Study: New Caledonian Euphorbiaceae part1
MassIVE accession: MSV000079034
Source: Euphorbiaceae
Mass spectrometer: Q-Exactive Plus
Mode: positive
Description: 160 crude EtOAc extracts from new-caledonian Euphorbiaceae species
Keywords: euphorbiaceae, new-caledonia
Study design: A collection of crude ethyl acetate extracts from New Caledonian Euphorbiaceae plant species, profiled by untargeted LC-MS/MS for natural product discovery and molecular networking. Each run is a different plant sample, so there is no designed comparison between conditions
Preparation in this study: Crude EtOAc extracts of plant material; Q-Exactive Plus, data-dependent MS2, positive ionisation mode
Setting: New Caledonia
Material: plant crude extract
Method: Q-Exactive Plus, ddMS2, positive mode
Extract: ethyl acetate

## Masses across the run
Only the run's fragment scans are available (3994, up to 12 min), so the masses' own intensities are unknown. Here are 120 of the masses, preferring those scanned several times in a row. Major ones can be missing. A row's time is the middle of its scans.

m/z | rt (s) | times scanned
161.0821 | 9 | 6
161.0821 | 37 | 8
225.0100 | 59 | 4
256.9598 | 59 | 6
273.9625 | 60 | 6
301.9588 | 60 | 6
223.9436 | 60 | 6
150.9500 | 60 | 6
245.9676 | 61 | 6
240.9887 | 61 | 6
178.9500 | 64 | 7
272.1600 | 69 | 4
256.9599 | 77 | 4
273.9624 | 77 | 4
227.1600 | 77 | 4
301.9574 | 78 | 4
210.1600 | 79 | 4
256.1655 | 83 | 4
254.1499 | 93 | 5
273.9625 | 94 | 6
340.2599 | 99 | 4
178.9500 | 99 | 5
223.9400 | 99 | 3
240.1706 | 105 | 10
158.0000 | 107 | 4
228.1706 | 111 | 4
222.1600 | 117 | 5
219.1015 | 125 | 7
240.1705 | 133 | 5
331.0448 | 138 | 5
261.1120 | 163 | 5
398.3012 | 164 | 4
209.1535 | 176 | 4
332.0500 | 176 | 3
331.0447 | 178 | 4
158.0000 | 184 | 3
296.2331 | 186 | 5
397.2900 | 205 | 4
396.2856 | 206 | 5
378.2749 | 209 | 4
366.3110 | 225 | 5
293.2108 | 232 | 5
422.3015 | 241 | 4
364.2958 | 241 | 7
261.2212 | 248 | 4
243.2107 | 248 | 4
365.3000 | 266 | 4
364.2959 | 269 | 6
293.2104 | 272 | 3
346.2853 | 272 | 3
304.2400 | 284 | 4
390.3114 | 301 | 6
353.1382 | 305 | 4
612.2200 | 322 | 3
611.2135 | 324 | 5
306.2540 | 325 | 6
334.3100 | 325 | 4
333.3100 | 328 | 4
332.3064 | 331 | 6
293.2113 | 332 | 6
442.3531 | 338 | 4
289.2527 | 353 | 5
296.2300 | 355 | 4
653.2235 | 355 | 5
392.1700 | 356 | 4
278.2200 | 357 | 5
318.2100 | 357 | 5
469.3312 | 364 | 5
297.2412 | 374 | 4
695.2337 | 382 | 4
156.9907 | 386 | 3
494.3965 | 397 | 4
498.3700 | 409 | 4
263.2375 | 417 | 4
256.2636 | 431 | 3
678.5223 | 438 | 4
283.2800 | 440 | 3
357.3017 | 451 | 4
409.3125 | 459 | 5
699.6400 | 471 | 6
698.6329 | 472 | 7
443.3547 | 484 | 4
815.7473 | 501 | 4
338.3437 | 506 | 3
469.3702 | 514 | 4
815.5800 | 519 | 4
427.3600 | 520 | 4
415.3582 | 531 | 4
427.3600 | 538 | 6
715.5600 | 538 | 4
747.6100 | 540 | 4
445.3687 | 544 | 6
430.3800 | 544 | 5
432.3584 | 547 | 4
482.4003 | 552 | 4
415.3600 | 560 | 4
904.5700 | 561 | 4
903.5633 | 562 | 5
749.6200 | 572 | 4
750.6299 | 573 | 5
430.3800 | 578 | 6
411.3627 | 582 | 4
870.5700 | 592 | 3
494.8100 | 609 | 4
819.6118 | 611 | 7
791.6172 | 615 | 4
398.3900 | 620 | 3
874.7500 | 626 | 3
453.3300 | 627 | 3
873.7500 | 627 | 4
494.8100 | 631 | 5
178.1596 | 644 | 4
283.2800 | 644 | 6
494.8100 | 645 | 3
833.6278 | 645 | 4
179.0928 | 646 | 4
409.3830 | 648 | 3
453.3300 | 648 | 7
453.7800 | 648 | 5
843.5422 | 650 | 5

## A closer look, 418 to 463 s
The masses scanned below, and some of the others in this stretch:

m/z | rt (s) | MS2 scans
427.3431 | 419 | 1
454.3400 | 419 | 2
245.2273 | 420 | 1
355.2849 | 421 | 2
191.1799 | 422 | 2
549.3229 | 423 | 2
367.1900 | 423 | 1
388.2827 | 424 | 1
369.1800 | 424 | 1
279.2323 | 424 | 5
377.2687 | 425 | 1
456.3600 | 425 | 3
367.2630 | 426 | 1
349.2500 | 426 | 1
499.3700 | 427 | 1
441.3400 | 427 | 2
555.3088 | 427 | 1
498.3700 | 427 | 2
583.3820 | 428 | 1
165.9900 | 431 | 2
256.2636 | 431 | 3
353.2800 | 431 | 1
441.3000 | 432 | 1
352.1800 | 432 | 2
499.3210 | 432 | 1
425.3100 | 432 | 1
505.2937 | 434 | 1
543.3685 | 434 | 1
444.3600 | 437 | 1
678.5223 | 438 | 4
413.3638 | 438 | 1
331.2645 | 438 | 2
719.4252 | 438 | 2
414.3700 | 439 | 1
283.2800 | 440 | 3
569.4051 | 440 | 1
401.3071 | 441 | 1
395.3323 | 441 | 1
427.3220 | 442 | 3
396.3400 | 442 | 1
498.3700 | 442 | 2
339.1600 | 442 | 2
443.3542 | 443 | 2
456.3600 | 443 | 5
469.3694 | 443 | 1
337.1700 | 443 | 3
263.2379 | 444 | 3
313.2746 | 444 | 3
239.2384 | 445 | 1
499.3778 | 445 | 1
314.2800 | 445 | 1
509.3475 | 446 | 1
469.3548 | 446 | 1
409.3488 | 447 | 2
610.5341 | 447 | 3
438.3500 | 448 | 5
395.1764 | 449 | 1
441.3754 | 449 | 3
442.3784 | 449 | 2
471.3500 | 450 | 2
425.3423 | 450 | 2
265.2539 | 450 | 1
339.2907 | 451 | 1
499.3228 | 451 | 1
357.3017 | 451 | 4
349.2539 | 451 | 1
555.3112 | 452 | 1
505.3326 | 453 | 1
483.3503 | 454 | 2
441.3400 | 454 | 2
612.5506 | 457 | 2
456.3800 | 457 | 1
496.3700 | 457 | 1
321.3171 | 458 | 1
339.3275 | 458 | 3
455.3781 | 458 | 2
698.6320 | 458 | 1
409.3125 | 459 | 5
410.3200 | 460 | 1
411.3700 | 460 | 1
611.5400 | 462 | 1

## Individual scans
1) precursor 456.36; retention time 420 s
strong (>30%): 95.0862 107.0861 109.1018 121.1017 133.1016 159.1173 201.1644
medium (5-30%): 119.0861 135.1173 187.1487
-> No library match. No formula scored well. Low-mass fragments fit 159.1173 C12H15+, 119.0861 C9H11+, 109.1018 C8H13+, 107.0861 C8H11+, 95.0862 C7H11+.

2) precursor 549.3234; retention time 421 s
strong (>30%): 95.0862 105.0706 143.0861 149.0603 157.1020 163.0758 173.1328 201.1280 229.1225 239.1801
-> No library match. No formula scored well. Low-mass fragments fit 173.1328 C13H17+, 157.1020 C12H13+, 143.0861 C11H11+, 105.0706 C8H9+, 95.0862 C7H11+.

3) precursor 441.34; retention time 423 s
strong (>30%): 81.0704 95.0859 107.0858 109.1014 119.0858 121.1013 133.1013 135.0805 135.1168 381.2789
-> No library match. No formula scored well. Low-mass fragments fit 119.0858 C9H11+, 109.1014 C8H13+, 107.0858 C8H11+, 95.0859 C7H11+, 81.0704 C6H9+.

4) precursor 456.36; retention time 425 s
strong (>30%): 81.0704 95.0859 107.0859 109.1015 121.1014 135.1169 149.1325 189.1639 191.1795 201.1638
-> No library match. No formula scored well. Low-mass fragments fit 149.1325 C11H17+, 109.1015 C8H13+, 107.0859 C8H11+, 95.0859 C7H11+, 81.0704 C6H9+.

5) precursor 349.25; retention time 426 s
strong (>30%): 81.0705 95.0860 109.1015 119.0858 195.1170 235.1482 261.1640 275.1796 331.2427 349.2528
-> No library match. No formula scored well. Low-mass fragments fit 119.0858 C9H11+, 109.1015 C8H13+, 95.0860 C7H11+, 81.0705 C6H9+.

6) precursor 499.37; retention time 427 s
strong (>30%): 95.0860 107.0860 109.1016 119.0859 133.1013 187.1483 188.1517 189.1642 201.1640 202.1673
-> Best ion formula, uncertain: C32H49O4+. The selected precursor is its M+2 isotope peak.

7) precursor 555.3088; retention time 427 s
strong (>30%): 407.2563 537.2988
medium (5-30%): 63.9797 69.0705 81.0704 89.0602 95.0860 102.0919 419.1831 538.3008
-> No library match. No formula scored well. Low-mass fragments fit 102.0919 C5H12NO+, 95.0860 C7H11+, 89.0602 C4H9O2+, 81.0704 C6H9+, 69.0705 C5H9+.

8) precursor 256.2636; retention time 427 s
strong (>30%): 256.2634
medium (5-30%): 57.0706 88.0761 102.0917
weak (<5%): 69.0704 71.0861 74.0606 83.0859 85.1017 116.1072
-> Putatively Palmitamide (C16H33NO, [M+H]+): C(CCCCCCCCCCC)CCCC(N)=O In shorthand, FA 16:0 amide. Chain isomers are possible. Class: Lipids and lipid-like molecules > Fatty Acyls.
Peak formulas, by exact mass:
  256.2634 = C16H34NO+ (precursor)
  116.1072 = C6H14NO+ (C10H20 lost)
  102.0917 = C5H12NO+ (C11H22 lost)
  88.0761 = C4H10NO+ (C12H24 lost)
  85.1017 = C6H13+ (C10H21NO lost)
  83.0859 = C6H11+ (C10H23NO lost)
  74.0606 = C3H8NO+ (C13H26 lost)
  71.0861 = C5H11+ (C11H23NO lost)
  69.0704 = C5H9+ (C11H25NO lost)
  57.0706 = C4H9+ (C12H25NO lost)

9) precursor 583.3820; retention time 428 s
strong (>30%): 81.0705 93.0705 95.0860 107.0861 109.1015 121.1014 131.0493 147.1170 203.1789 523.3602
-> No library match. No formula scored well. Low-mass fragments fit 109.1015 C8H13+, 107.0861 C8H11+, 95.0860 C7H11+, 93.0705 C7H9+, 81.0705 C6H9+.

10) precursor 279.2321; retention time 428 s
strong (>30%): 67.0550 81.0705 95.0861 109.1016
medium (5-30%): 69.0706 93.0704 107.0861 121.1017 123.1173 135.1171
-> FA 18:3, C18H30O2, [M+H]+ (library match). Belongs to fatty acid.
Peak formulas, by exact mass:
  109.1016 = C8H13+ (C10H18O2 lost)
  107.0861 = C8H11+ (C10H20O2 lost)
  95.0861 = C7H11+ (C11H20O2 lost)
  93.0704 = C7H9+ (C11H22O2 lost)
  81.0705 = C6H9+ (C12H22O2 lost)
  69.0706 = C5H9+
  67.0550 = C5H7+

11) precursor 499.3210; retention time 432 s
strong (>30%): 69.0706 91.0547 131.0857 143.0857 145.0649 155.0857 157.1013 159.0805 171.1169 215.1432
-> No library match. No formula scored well. Low-mass fragments fit 171.1169 C13H15+, 157.1013 C12H13+, 155.0857 C12H11+, 143.0857 C11H11+, 131.0857 C10H11+, 91.0547 C7H7+, 69.0706 C5H9+.

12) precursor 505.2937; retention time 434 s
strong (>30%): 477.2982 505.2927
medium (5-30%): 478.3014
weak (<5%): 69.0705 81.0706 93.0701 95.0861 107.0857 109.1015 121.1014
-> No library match. No formula scored well. Low-mass fragments fit 81.0706 C6H9+.

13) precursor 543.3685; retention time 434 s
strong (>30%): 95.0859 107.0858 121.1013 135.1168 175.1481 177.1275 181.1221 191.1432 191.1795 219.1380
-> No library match. No formula scored well. Low-mass fragments fit 107.0858 C8H11+, 95.0859 C7H11+.

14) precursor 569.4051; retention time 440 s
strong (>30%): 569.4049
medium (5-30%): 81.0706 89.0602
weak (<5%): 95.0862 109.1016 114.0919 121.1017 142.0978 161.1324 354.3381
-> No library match. No formula scored well. Low-mass fragments fit 161.1324 C12H17+, 114.0919 C6H12NO+, 109.1016 C8H13+, 95.0862 C7H11+, 89.0602 C4H9O2+, 81.0706 C6H9+.

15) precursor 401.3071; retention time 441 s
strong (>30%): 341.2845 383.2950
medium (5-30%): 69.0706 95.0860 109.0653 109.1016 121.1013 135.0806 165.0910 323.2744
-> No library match. No formula scored well. Low-mass fragments fit 109.1016 C8H13+, 109.0653 C7H9O+, 95.0860 C7H11+, 69.0706 C5H9+.

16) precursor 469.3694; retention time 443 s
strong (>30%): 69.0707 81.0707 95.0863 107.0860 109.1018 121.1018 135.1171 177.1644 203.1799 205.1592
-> Formula C31H48O3, ion [M+H]+. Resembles methyl betulonate (C=C(C)C1CCC2(C(=O)OC)CCC3(C)C(CCC4C5(C)CCC(=O)C(C)(C)C5CCC43C)C12) but not peak for peak; possibly an isomer. Class: Prenol lipids.
Peak formulas, by exact mass:
  203.1799 = C15H23+
  177.1644 = C13H21+
  109.1018 = C8H13+
  107.0860 = C8H11+
  95.0863 = C7H11+
  81.0707 = C6H9+
  69.0707 = C5H9+

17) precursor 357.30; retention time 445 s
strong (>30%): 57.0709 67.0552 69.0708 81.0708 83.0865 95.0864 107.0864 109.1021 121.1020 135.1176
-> Lipid MG 18:1 (C21H40O4, [M+H]+), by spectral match. Belongs to monoacylglycerol.
Peak formulas, by exact mass:
  109.1021 = C8H13+
  107.0864 = C8H11+
  95.0864 = C7H11+
  83.0865 = C6H11+
  81.0708 = C6H9+
  69.0708 = C5H9+
  67.0552 = C5H7+
  57.0709 = C4H9+

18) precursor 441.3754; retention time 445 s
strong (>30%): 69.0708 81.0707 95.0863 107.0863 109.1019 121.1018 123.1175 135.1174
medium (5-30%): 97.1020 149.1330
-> C30H52O4, [M+H-2H2O]+: Protopanaxatriol or an isomer (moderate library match). CC12CC(O)C3C(C)(C)C(O)CCC3(C)C1CC(O)C1C(C(C)(O)CCC=C(C)C)CCC12C. Class: Prenol lipids.
Peak formulas, by exact mass:
  149.1330 = C11H17+
  109.1019 = C8H13+
  107.0863 = C8H11+
  95.0863 = C7H11+
  81.0707 = C6H9+
  69.0708 = C5H9+

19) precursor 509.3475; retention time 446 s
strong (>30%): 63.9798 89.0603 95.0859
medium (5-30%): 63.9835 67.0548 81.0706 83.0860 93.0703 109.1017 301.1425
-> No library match. No formula scored well. Low-mass fragments fit 109.1017 C8H13+, 95.0859 C7H11+, 93.0703 C7H9+, 89.0603 C4H9O2+, 83.0860 C6H11+, 81.0706 C6H9+, 67.0548 C5H7+.

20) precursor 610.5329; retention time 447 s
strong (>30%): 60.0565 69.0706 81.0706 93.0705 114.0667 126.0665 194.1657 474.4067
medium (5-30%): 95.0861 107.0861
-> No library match. No formula scored well. Low-mass fragments fit 107.0861 C8H11+, 95.0861 C7H11+, 93.0705 C7H9+, 81.0706 C6H9+, 69.0706 C5H9+.

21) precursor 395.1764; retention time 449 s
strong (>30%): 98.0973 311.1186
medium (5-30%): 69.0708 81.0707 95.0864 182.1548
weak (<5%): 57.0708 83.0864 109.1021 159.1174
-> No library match. No formula scored well. Low-mass fragments fit 98.0973 C6H12N+, 95.0864 C7H11+, 81.0707 C6H9+, 69.0708 C5H9+.

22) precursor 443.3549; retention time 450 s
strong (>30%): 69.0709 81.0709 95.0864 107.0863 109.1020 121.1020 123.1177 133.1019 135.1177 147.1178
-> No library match. No formula scored well. Low-mass fragments fit 109.1020 C8H13+, 107.0863 C8H11+, 95.0864 C7H11+, 81.0709 C6H9+, 69.0709 C5H9+.

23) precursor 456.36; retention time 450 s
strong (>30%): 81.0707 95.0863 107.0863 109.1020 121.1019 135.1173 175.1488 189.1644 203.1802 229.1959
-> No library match. No formula scored well. Low-mass fragments fit 109.1020 C8H13+, 107.0863 C8H11+, 95.0863 C7H11+, 81.0707 C6H9+.

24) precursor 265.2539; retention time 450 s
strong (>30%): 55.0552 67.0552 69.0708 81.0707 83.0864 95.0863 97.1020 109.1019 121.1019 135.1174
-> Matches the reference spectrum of FA 18:1: C18H34O2, ion [M+H-H2O]+. Double-bond position and branching are not determined. (fatty acid).
Peak formulas, by exact mass:
  109.1019 = C8H13+ (C10H20O lost)
  97.1020 = C7H13+ (C11H20O lost)
  95.0863 = C7H11+ (C11H22O lost)
  83.0864 = C6H11+ (C12H22O lost)
  81.0707 = C6H9+ (C12H24O lost)
  69.0708 = C5H9+ (C13H24O lost)
  67.0552 = C5H7+ (C13H26O lost)
  55.0552 = C4H7+

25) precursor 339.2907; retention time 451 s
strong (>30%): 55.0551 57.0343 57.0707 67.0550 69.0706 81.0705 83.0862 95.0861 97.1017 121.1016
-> Appears at about the same time as scan 17, and together they fit one molecule, C21H40O4, as [M+H]+ there and [M+H-H2O]+ here. Lipid MG 18:1 (C21H40O4, [M+H-H2O]+), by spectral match. Compound class: monoacylglycerol.
Peak formulas, by exact mass:
  97.1017 = C7H13+
  95.0861 = C7H11+
  83.0862 = C6H11+
  81.0705 = C6H9+
  69.0706 = C5H9+
  67.0550 = C5H7+
  57.0707 = C4H9+
  57.0343 = C3H5O+
  55.0551 = C4H7+

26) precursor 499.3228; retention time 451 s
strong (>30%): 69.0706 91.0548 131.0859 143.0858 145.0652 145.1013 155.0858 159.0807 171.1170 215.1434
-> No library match. No formula scored well. Low-mass fragments fit 171.1170 C13H15+, 155.0858 C12H11+, 145.1013 C11H13+, 143.0858 C11H11+, 131.0859 C10H11+, 91.0548 C7H7+, 69.0706 C5H9+.

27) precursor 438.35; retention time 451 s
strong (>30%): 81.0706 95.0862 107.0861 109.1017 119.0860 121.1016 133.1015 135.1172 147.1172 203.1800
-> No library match. No formula scored well. Low-mass fragments fit 119.0860 C9H11+, 109.1017 C8H13+, 107.0861 C8H11+, 95.0862 C7H11+, 81.0706 C6H9+.

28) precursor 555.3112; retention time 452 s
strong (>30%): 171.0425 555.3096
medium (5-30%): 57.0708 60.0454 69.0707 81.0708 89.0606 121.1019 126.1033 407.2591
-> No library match. No formula scored well. Low-mass fragments fit 89.0606 C4H9O2+, 81.0708 C6H9+, 69.0707 C5H9+, 57.0708 C4H9+.

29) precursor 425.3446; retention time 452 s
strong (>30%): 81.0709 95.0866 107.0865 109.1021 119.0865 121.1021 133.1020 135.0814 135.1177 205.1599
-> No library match. No formula scored well. Low-mass fragments fit 135.0814 C9H11O+, 119.0865 C9H11+, 109.1021 C8H13+, 107.0865 C8H11+, 95.0866 C7H11+.

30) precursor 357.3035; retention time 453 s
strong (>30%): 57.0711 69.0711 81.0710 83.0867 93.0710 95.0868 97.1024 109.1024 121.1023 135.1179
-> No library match. No formula scored well.

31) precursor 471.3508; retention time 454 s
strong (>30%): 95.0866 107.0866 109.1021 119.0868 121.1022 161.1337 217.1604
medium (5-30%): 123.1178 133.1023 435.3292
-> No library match. No formula scored well. Low-mass fragments fit 109.1021 C8H13+, 107.0866 C8H11+.

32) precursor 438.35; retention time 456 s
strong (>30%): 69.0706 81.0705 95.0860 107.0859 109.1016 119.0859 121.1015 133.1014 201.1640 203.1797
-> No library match. No formula scored well. Low-mass fragments fit 119.0859 C9H11+, 109.1016 C8H13+, 107.0859 C8H11+, 95.0860 C7H11+, 81.0705 C6H9+, 69.0706 C5H9+.

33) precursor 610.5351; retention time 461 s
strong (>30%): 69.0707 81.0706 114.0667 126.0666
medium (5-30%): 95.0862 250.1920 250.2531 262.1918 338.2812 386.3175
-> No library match. No formula scored well. Low-mass fragments fit 95.0862 C7H11+, 81.0706 C6H9+, 69.0707 C5H9+.

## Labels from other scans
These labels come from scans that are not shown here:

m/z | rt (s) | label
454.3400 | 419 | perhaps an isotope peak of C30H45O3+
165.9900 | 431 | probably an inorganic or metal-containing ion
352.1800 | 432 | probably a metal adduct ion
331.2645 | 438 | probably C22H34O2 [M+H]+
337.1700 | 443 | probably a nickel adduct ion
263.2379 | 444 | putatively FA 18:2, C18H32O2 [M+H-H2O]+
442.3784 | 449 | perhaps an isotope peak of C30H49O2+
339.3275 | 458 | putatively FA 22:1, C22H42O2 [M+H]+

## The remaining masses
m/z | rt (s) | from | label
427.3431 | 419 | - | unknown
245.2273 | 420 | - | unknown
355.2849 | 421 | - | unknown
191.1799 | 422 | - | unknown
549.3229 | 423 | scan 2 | unknown
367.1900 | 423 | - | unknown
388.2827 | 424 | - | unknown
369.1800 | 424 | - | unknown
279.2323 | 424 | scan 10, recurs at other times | putatively FA 18:3, C18H30O2 [M+H]+ (perhaps background, or a peak's tail)
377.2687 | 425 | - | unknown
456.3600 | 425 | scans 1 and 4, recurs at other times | unknown (perhaps background, or a peak's tail)
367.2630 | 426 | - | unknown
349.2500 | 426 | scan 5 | unknown
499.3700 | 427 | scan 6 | perhaps an isotope peak of C32H49O4+
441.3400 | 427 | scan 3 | unknown
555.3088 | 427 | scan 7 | unknown
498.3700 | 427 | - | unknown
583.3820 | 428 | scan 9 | unknown
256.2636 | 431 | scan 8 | putatively Palmitamide or an isomer, C16H33NO [M+H]+, usually a lab contaminant
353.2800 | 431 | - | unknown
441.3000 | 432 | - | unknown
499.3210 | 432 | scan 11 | unknown
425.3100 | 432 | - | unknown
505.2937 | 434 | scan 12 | unknown
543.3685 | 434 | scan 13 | unknown
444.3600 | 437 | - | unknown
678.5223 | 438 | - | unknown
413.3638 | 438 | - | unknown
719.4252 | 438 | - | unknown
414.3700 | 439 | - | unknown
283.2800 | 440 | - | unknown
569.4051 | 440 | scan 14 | unknown
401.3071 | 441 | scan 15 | unknown
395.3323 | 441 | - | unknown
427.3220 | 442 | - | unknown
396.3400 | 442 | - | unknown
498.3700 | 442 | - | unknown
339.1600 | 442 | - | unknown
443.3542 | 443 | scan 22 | unknown
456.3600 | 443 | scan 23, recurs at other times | unknown (perhaps background, or a peak's tail)
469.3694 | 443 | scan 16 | tentatively methyl betulonate or an isomer, C31H48O3 [M+H]+
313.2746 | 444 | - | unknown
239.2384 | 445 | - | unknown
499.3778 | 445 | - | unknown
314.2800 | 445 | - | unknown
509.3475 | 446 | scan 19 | unknown
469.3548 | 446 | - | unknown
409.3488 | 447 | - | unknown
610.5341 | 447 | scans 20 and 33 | unknown
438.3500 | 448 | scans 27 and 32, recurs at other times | unknown (perhaps background, or a peak's tail)
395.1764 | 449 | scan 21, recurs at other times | unknown (perhaps background, or a peak's tail)
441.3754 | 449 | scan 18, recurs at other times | tentatively Protopanaxatriol or an isomer, C30H52O4 [M+H-2H2O]+ (perhaps background, or a peak's tail)
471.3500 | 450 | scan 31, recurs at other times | unknown (perhaps background, or a peak's tail)
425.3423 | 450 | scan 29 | unknown
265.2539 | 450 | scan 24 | putatively FA 18:1, C18H34O2 [M+H-H2O]+
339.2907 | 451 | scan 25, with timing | probably [M+H-H2O]+ of the molecule that gives 357.3017 (putatively MG 18:1)
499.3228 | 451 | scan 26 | unknown
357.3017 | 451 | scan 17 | putatively MG 18:1, C21H40O4 [M+H]+
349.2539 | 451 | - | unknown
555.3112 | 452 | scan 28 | unknown
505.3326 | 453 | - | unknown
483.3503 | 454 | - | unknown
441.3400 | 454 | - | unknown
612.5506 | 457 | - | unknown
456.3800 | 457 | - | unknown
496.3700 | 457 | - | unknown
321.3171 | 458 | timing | probably [M+H-H2O]+ of the molecule that gives 339.3275 (putatively FA 22:1)
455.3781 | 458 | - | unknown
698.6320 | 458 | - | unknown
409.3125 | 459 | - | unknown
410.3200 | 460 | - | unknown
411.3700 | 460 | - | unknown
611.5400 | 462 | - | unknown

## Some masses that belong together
- At 451 s, 2 masses probably come from one molecule, putatively MG 18:1 (C21H40O4): 357.3017 [M+H]+ and 339.2907 [M+H-H2O]+.
- At 458 s, 2 masses probably come from one molecule, putatively FA 22:1 (C22H42O2): 339.3275 [M+H]+ and 321.3171 [M+H-H2O]+.